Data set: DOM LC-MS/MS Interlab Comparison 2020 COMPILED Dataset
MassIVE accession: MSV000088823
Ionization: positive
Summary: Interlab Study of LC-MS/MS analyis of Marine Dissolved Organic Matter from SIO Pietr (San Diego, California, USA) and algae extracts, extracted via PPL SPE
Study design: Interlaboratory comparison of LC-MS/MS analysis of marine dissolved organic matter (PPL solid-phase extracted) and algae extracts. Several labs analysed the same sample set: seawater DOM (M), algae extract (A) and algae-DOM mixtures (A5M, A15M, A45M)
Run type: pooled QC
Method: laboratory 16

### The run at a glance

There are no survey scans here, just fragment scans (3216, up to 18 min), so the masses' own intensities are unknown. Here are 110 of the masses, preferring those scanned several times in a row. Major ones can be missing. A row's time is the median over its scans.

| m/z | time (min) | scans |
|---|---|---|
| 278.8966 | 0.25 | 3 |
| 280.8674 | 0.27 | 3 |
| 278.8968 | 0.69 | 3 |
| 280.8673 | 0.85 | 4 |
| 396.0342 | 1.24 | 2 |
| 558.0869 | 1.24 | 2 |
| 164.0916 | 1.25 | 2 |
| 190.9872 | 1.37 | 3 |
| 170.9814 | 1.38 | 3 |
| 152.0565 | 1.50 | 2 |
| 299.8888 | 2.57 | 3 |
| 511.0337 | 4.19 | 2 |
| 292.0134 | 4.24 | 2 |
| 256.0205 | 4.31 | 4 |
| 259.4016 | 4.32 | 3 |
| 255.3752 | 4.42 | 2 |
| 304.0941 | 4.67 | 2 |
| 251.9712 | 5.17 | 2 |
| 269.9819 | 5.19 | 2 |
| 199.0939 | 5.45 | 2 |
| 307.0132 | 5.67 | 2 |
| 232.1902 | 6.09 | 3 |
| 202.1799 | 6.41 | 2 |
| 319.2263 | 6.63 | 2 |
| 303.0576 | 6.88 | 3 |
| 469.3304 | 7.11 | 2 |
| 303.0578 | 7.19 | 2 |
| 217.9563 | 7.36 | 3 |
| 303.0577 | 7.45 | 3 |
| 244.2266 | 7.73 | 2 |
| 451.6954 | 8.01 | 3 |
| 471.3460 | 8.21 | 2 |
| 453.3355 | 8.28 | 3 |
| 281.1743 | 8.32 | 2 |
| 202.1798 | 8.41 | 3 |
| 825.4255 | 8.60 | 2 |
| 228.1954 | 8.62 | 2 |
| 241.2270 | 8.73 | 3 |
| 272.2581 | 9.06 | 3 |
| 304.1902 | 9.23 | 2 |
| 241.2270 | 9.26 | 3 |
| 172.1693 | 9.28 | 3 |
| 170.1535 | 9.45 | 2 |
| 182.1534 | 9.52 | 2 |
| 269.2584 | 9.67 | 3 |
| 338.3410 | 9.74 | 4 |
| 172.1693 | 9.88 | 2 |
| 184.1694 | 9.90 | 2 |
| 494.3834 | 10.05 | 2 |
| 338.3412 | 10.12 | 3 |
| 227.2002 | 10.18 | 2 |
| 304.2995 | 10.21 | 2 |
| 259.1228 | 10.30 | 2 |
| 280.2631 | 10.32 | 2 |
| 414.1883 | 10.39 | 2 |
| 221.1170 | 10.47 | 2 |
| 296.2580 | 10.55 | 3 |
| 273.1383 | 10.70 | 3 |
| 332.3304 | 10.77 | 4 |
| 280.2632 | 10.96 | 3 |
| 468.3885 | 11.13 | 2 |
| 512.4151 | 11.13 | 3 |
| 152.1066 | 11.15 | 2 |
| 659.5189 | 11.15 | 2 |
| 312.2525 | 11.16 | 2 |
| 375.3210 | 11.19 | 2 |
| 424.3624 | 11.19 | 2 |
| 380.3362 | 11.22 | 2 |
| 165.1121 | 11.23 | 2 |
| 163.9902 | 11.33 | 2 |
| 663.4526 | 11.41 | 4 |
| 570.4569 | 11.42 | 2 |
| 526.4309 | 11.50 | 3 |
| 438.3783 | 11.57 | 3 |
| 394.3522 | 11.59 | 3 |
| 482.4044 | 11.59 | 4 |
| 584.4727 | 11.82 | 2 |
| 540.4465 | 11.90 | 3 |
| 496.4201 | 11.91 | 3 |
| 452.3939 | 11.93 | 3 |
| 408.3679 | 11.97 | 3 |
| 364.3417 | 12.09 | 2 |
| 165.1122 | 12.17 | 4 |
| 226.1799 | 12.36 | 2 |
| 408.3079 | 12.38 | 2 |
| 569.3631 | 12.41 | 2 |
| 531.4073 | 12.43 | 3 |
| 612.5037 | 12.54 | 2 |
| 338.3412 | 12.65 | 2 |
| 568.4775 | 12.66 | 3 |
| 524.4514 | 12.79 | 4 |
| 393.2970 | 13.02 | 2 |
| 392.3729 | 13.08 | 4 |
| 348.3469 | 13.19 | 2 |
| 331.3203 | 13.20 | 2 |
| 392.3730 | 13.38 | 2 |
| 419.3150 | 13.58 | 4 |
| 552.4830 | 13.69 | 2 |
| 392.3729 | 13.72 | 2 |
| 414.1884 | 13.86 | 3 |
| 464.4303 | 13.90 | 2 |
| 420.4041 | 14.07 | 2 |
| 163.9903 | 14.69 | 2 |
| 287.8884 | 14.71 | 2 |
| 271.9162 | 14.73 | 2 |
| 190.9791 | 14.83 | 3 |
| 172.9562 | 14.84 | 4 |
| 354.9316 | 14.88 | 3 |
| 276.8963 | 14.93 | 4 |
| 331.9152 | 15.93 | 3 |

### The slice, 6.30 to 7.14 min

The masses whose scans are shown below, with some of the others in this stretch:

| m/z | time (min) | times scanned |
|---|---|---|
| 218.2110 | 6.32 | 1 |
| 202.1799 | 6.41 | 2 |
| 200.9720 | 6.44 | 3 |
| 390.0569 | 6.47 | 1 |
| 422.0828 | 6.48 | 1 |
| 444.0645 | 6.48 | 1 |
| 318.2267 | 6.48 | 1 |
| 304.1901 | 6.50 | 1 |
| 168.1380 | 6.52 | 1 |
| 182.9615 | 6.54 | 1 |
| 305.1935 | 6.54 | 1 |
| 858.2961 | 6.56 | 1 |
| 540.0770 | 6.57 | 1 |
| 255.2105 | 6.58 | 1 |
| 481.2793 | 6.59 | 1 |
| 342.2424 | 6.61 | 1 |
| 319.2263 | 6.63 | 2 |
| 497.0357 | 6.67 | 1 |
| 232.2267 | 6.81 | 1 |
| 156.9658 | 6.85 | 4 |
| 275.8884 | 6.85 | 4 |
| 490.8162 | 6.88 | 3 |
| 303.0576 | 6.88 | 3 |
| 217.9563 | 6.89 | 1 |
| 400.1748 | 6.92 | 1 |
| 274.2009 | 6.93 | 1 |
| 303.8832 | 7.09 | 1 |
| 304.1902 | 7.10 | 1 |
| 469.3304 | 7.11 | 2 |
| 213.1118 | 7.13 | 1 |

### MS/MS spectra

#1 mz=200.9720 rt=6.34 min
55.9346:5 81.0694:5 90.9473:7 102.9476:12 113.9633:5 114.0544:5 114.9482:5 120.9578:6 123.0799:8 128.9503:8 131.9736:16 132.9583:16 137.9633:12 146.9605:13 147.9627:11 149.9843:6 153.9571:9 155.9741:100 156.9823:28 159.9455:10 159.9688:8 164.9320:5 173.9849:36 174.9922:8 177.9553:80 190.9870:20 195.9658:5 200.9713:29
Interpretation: Reads as inorganic or metal-containing ion.

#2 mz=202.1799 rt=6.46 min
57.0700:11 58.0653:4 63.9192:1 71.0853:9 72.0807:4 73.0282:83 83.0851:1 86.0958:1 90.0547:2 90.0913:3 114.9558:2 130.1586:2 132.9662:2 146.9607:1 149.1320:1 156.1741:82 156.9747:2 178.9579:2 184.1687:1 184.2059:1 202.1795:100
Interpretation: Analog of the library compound (CCCCCCCCNC(C)(C)C(=O)O); mass difference -14.0157, -CH2. Ion C11H24NO2+, neutral C11H23NO2. The scaffold is a hypothesis.
Peak formulas, by exact mass: 202.1795 = C11H24NO2+ precursor | 184.1687 = C11H22NO+ (loss of H2O) | 156.1741 = C10H22N+ (loss of CH2O2) | 130.1586 = C8H20N+ (loss of C3H4O2) | 90.0547 = C3H8NO2+ | 73.0282 = C3H5O2+ | 71.0853 = C5H11+ | 58.0653 = C3H8N+ | 57.0700 = C4H9+

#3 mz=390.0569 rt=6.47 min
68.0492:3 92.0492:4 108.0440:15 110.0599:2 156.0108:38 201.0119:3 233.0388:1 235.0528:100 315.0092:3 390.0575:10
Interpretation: C17H16N3O4S2+; most likely C17H15N3O4S2 as [M+H]+. No structure assigned.
Peak formulas, by exact mass: 390.0575 = C17H16N3O4S2+ precursor | 235.0528 = C11H11N2O2S+ | 156.0108 = C6H6NO2S+ | 108.0440 = C6H6NO+

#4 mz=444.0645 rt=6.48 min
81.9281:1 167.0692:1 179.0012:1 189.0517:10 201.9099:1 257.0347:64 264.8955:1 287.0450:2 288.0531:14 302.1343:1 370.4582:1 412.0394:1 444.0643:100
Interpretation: C18H19N3NaO5S2+; most likely C18H19N3O5S2 as [M+Na]+. No structure assigned. Class: Benzene and substituted derivatives. Another ion of the same compound would help confirm this.
Peak formulas, by exact mass: 444.0643 = C18H19N3NaO5S2+ precursor | 288.0531 = C12H13N2NaO3S+•

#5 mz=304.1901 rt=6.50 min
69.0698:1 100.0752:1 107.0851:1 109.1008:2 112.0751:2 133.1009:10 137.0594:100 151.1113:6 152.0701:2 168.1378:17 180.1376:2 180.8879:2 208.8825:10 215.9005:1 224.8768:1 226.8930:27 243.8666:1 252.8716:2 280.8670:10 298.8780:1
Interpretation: Composition C18H26NO3+; not identified further. Class: Phenols.
Peak formulas, by exact mass: 168.1378 = C10H18NO+ | 151.1113 = C10H15O+ | 137.0594 = C8H9O2+ | 133.1009 = C10H13+

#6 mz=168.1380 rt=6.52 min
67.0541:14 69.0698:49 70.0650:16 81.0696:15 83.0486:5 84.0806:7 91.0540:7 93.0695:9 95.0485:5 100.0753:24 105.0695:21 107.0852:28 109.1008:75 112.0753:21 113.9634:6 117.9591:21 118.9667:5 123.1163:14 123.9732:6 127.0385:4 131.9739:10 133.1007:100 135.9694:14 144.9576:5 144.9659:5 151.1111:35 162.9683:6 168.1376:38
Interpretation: Composition C10H18NO+; not identified further.
Peak formulas, by exact mass: 168.1376 = C10H18NO+ precursor | 151.1111 = C10H15O+ (loss of NH3) | 133.1007 = C10H13+ (loss of H2O + NH3) | 123.1163 = C9H15+ (loss of CH3NO) | 112.0753 = C6H10NO+ (loss of C4H8) | 109.1008 = C8H13+ (loss of C2H5NO) | 107.0852 = C8H11+ (loss of C2H7NO) | 105.0695 = C8H9+ | 100.0753 = C5H10NO+ (loss of C5H8) | 95.0485 = C6H7O+ (loss of C4H11N) | 93.0695 = C7H9+ (loss of C3H9NO) | 91.0540 = C7H7+ | 84.0806 = C5H10N+ (loss of C5H8O) | 83.0486 = C5H7O+ (loss of C5H11N) | 81.0696 = C6H9+ (loss of C4H9NO) | 70.0650 = C4H8N+ (loss of C6H10O) | 69.0698 = C5H9+ (loss of C5H9NO) | 67.0541 = C5H7+

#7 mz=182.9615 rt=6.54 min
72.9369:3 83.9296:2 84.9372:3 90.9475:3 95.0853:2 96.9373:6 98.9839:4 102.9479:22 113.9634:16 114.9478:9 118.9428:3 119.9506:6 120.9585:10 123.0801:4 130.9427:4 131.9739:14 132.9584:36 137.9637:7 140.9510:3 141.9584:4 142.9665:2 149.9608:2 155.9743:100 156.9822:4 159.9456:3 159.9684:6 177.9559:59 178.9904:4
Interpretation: Reads as inorganic or metal-containing ion.

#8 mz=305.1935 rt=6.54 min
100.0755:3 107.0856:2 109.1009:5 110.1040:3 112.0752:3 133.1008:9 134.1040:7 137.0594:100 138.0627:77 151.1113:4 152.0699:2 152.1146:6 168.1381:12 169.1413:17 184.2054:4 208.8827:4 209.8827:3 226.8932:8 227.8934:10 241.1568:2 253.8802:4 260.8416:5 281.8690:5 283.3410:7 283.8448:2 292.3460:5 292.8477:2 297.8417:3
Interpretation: Composition C18H26NO3+; not identified further. Class: Phenols. The selected precursor is its M+1 isotope peak.

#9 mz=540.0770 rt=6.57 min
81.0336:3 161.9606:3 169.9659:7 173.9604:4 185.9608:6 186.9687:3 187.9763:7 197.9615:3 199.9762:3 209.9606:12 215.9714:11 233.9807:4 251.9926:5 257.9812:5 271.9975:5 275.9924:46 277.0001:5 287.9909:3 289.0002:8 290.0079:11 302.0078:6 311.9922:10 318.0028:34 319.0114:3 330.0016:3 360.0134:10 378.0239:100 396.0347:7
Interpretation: Mass differences fit C6H10O5 to 378.0239, C12H20O10 to 215.9714.

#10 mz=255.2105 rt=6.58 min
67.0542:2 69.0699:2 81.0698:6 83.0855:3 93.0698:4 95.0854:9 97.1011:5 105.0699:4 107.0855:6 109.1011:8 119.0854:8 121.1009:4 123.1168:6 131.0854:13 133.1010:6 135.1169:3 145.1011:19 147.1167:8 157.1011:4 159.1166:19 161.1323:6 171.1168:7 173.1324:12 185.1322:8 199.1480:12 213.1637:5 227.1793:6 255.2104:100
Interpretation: Composition C19H27+; not identified further.
Peak formulas, by exact mass: 255.2104 = C19H27+ precursor | 227.1793 = C17H23+ (loss of C2H4) | 213.1637 = C16H21+ (loss of C3H6) | 199.1480 = C15H19+ (loss of C4H8) | 185.1322 = C14H17+ (loss of C5H10) | 173.1324 = C13H17+ (loss of C6H10) | 171.1168 = C13H15+ (loss of C6H12) | 161.1323 = C12H17+ (loss of C7H10) | 159.1166 = C12H15+ (loss of C7H12) | 157.1011 = C12H13+ (loss of C7H14) | 147.1167 = C11H15+ | 145.1011 = C11H13+ | 135.1169 = C10H15+ | 133.1010 = C10H13+ | 131.0854 = C10H11+ | 123.1168 = C9H15+ | 121.1009 = C9H13+ | 119.0854 = C9H11+ | 109.1011 = C8H13+ | 107.0855 = C8H11+ | 105.0699 = C8H9+ | 97.1011 = C7H13+ | 95.0854 = C7H11+ | 93.0698 = C7H9+ | 83.0855 = C6H11+ | 81.0698 = C6H9+ | 69.0699 = C5H9+ | 67.0542 = C5H7+

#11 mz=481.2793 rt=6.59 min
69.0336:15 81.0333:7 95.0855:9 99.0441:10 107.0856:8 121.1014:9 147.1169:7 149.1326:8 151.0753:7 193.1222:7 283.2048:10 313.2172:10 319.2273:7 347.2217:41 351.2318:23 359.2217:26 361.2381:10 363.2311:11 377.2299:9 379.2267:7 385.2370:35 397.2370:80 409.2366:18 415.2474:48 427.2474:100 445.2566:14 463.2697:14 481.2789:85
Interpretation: Ion formula probably C26H41O8+.
Peak formulas, by exact mass: 481.2789 = C26H41O8+ precursor | 445.2566 = C26H37O6+ (loss of 2 H2O) | 427.2474 = C26H35O5+ (loss of 3 H2O) | 415.2474 = C25H35O5+ | 409.2366 = C26H33O4+ | 397.2370 = C25H33O4+ | 385.2370 = C24H33O4+ | 379.2267 = C25H31O3+ | 363.2311 = C25H31O2+ | 359.2217 = C22H31O4+ | 351.2318 = C24H31O2+ | 347.2217 = C21H31O4+ | 283.2048 = C20H27O+ | 193.1222 = C12H17O2+ | 151.0753 = C9H11O2+ | 149.1326 = C11H17+ | 147.1169 = C11H15+ | 121.1014 = C9H13+ | 107.0856 = C8H11+ | 99.0441 = C5H7O2+ | 95.0855 = C7H11+ | 81.0333 = C5H5O+ | 69.0336 = C4H5O+

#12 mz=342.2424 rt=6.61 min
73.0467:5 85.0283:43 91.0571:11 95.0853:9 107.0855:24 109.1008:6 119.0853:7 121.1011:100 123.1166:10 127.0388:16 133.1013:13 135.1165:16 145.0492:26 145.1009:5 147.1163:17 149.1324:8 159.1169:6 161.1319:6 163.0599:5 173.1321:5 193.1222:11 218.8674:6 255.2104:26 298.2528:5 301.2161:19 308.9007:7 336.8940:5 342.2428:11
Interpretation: Candidate ion formulas, none certain: C22H32NO2+, score 0.79. Assuming C22H32NO2+: assigned ions: 301.2161 C20H29O2+, 298.2528 C21H32N+, 255.2104 C19H27+, 193.1222 C12H17O2+, 173.1321 C13H17+, 161.1319 C12H17+, 159.1169 C12H15+, 149.1324 C11H17+, 147.1163 C11H15+, 145.1009 C11H13+, 135.1165 C10H15+, 133.1013 C10H13+, 123.1166 C9H15+, 121.1011 C9H13+, 119.0853 C9H11+, 109.1008 C8H13+, 107.0855 C8H11+, 95.0853 C7H11+, 85.0283 C4H5O2+.

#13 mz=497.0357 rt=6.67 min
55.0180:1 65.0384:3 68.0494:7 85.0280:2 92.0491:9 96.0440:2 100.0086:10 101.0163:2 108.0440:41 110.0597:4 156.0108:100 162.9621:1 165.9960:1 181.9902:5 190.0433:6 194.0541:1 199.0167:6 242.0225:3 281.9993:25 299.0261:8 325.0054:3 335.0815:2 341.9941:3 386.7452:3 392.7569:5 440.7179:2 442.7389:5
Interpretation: C17H17N6O6S3+; most likely C17H16N6O6S3 as [M+H]+. No structure assigned. Class: Benzene and substituted derivatives.
Peak formulas, by exact mass: 299.0261 = C10H11N4O3S2+ | 190.0433 = C9H8N3S+ | 181.9902 = C7H4NO3S+ | 156.0108 = C6H6NO2S+ | 108.0440 = C6H6NO+ | 92.0491 = C6H6N+ | 68.0494 = C4H6N+

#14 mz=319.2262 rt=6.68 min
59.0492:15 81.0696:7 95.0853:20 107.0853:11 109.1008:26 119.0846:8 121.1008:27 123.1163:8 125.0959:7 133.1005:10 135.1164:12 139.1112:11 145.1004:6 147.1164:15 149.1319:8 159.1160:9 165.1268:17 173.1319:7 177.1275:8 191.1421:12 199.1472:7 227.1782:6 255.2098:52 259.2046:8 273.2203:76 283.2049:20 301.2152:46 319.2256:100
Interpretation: C20H31O3+; most likely C20H30O3 as [M+H]+. No structure assigned.
Structure candidates, most likely first: 0.23 Isosteviol, CC12CCC3C(CCC4C(C)(C(=O)O)CCCC34C)(CC1=O)C2 as [M+H]+ | 0.12 Steviol, C=C1CC23CCC4C(C)(C(=O)O)CCCC4(C)C2CCC1(O)C3 as [M+H]+ | 0.08 C=C1CCC2C(C)(C(=O)O)CCCC2(C)C1CCC(=CCO)CO as [M+H-H2O]+ | 0.57 not listed
Peak formulas, by exact mass: 319.2256 = C20H31O3+ precursor | 301.2152 = C20H29O2+ (loss of H2O) | 283.2049 = C20H27O+ (loss of 2 H2O) | 273.2203 = C19H29O+ (loss of CH2O2) | 259.2046 = C18H27O+ (loss of C2H4O2) | 255.2098 = C19H27+ (loss of CH2O2 + H2O) | 227.1782 = C17H23+ (loss of C3H8O3) | 199.1472 = C15H19+ | 191.1421 = C13H19O+ | 177.1275 = C12H17O+ | 173.1319 = C13H17+ | 165.1268 = C11H17O+ | 159.1160 = C12H15+ | 149.1319 = C11H17+ | 147.1164 = C11H15+ | 145.1004 = C11H13+ | 139.1112 = C9H15O+ | 135.1164 = C10H15+ | 133.1005 = C10H13+ | 125.0959 = C8H13O+ | 123.1163 = C9H15+ | 121.1008 = C9H13+ | 119.0846 = C9H11+ | 109.1008 = C8H13+ | 107.0853 = C8H11+ | 95.0853 = C7H11+ | 81.0696 = C6H9+ | 59.0492 = C3H7O+

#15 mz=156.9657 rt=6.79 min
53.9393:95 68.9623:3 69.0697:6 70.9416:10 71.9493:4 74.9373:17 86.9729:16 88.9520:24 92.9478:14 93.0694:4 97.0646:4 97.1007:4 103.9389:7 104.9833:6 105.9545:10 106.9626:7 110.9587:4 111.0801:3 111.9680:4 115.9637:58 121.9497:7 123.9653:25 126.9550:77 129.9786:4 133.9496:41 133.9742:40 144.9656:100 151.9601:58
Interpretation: Reads as inorganic or metal-containing ion.

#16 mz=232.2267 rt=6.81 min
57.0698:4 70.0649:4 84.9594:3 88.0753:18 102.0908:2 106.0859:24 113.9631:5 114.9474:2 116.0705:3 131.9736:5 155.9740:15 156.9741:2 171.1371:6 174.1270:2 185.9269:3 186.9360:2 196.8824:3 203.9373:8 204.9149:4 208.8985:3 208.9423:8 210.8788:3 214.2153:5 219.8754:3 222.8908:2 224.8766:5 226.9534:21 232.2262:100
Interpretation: Composition C13H30NO2+; not identified further.

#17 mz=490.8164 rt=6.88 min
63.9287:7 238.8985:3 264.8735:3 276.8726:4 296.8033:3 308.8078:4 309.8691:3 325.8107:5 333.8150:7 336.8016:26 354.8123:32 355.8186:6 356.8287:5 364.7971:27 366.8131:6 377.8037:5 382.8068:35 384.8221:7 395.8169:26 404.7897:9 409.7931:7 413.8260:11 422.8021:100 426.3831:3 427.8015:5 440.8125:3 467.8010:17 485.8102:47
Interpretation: Reads as inorganic or metal-containing ion.

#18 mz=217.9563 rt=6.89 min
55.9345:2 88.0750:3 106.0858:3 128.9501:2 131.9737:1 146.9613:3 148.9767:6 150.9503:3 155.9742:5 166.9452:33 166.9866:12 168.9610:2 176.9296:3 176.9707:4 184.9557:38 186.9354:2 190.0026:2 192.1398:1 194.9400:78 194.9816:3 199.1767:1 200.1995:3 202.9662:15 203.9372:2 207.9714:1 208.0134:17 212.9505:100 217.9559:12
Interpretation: Reads as inorganic or metal-containing ion.

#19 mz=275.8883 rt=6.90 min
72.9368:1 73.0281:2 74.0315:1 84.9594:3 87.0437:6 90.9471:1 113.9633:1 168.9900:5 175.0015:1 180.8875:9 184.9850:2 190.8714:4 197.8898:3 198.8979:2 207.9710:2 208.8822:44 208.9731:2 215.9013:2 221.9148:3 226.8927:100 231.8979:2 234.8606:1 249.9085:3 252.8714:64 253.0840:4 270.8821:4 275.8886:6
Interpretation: Reads as inorganic or metal-containing ion.

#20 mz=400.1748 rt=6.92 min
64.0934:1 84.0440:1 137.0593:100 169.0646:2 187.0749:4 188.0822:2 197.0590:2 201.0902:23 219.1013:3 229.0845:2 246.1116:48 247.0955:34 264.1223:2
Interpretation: Composition C22H26NO6+; not identified further.
Peak formulas, by exact mass: 247.0955 = C14H15O4+ | 246.1116 = C14H16NO3+ | 201.0902 = C13H13O2+ | 187.0749 = C12H11O2+ | 137.0593 = C8H9O2+

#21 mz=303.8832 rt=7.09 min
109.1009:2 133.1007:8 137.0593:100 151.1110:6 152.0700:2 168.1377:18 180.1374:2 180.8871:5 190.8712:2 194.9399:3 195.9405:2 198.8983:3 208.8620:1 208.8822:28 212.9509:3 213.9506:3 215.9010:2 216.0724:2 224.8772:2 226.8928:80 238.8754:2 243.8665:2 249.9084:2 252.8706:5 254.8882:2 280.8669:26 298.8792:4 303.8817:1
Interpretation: Reads as inorganic or metal-containing ion. This scan alone may not settle the call.

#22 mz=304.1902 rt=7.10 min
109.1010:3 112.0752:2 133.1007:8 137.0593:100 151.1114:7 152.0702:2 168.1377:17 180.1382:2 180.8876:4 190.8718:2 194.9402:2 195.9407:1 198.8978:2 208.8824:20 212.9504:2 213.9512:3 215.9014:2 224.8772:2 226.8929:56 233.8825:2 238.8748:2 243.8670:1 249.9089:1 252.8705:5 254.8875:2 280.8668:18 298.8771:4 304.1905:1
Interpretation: Unknown.

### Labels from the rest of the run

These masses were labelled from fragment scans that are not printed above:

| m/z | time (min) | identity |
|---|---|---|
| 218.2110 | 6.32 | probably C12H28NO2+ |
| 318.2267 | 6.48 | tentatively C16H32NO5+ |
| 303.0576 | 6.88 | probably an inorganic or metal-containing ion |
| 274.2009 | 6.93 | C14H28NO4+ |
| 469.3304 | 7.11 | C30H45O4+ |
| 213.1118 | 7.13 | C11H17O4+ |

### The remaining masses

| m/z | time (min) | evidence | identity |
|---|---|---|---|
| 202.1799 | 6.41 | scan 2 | C11H24NO2+ |
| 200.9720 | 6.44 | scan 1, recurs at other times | probably an inorganic or metal-containing ion (perhaps background, or a peak's tail) |
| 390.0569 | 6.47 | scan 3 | probably C17H15N3O4S2 [M+H]+ |
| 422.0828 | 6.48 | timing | probably [M+H]+ of the molecule that gives 444.0645 (C18H19N3O5S2) |
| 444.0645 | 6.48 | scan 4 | probably C18H19N3O5S2 [M+Na]+ |
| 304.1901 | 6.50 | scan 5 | C18H26NO3+ |
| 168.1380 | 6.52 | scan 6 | C10H18NO+ |
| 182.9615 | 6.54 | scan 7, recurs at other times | probably an inorganic or metal-containing ion (perhaps background, or a peak's tail) |
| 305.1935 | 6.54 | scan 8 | perhaps an isotope peak of C18H26NO3+ |
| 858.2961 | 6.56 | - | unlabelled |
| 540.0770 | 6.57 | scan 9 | unlabelled |
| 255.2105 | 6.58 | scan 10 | C19H27+ |
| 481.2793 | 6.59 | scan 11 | tentatively C26H41O8+ |
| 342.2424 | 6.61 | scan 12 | unlabelled |
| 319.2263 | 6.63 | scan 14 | probably C20H30O3 [M+H]+ |
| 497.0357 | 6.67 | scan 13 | probably C17H16N6O6S3 [M+H]+ |
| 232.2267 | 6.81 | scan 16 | probably C13H30NO2+ |
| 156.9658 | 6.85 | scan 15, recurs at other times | probably an inorganic or metal-containing ion (perhaps background, or a peak's tail) |
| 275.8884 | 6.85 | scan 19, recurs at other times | probably an inorganic or metal-containing ion (perhaps background, or a peak's tail) |
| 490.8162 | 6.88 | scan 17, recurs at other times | probably an inorganic or metal-containing ion (perhaps background, or a peak's tail) |
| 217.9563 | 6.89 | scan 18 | probably an inorganic or metal-containing ion |
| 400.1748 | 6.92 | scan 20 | C22H26NO6+ |
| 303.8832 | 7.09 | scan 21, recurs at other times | probably an inorganic or metal-containing ion (perhaps background, or a peak's tail) |
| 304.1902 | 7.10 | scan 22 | unlabelled |

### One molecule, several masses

- At 6.48 min, 2 masses probably come from one molecule, C18H19N3O5S2: 444.0645 [M+Na]+ and 422.0828 [M+H]+.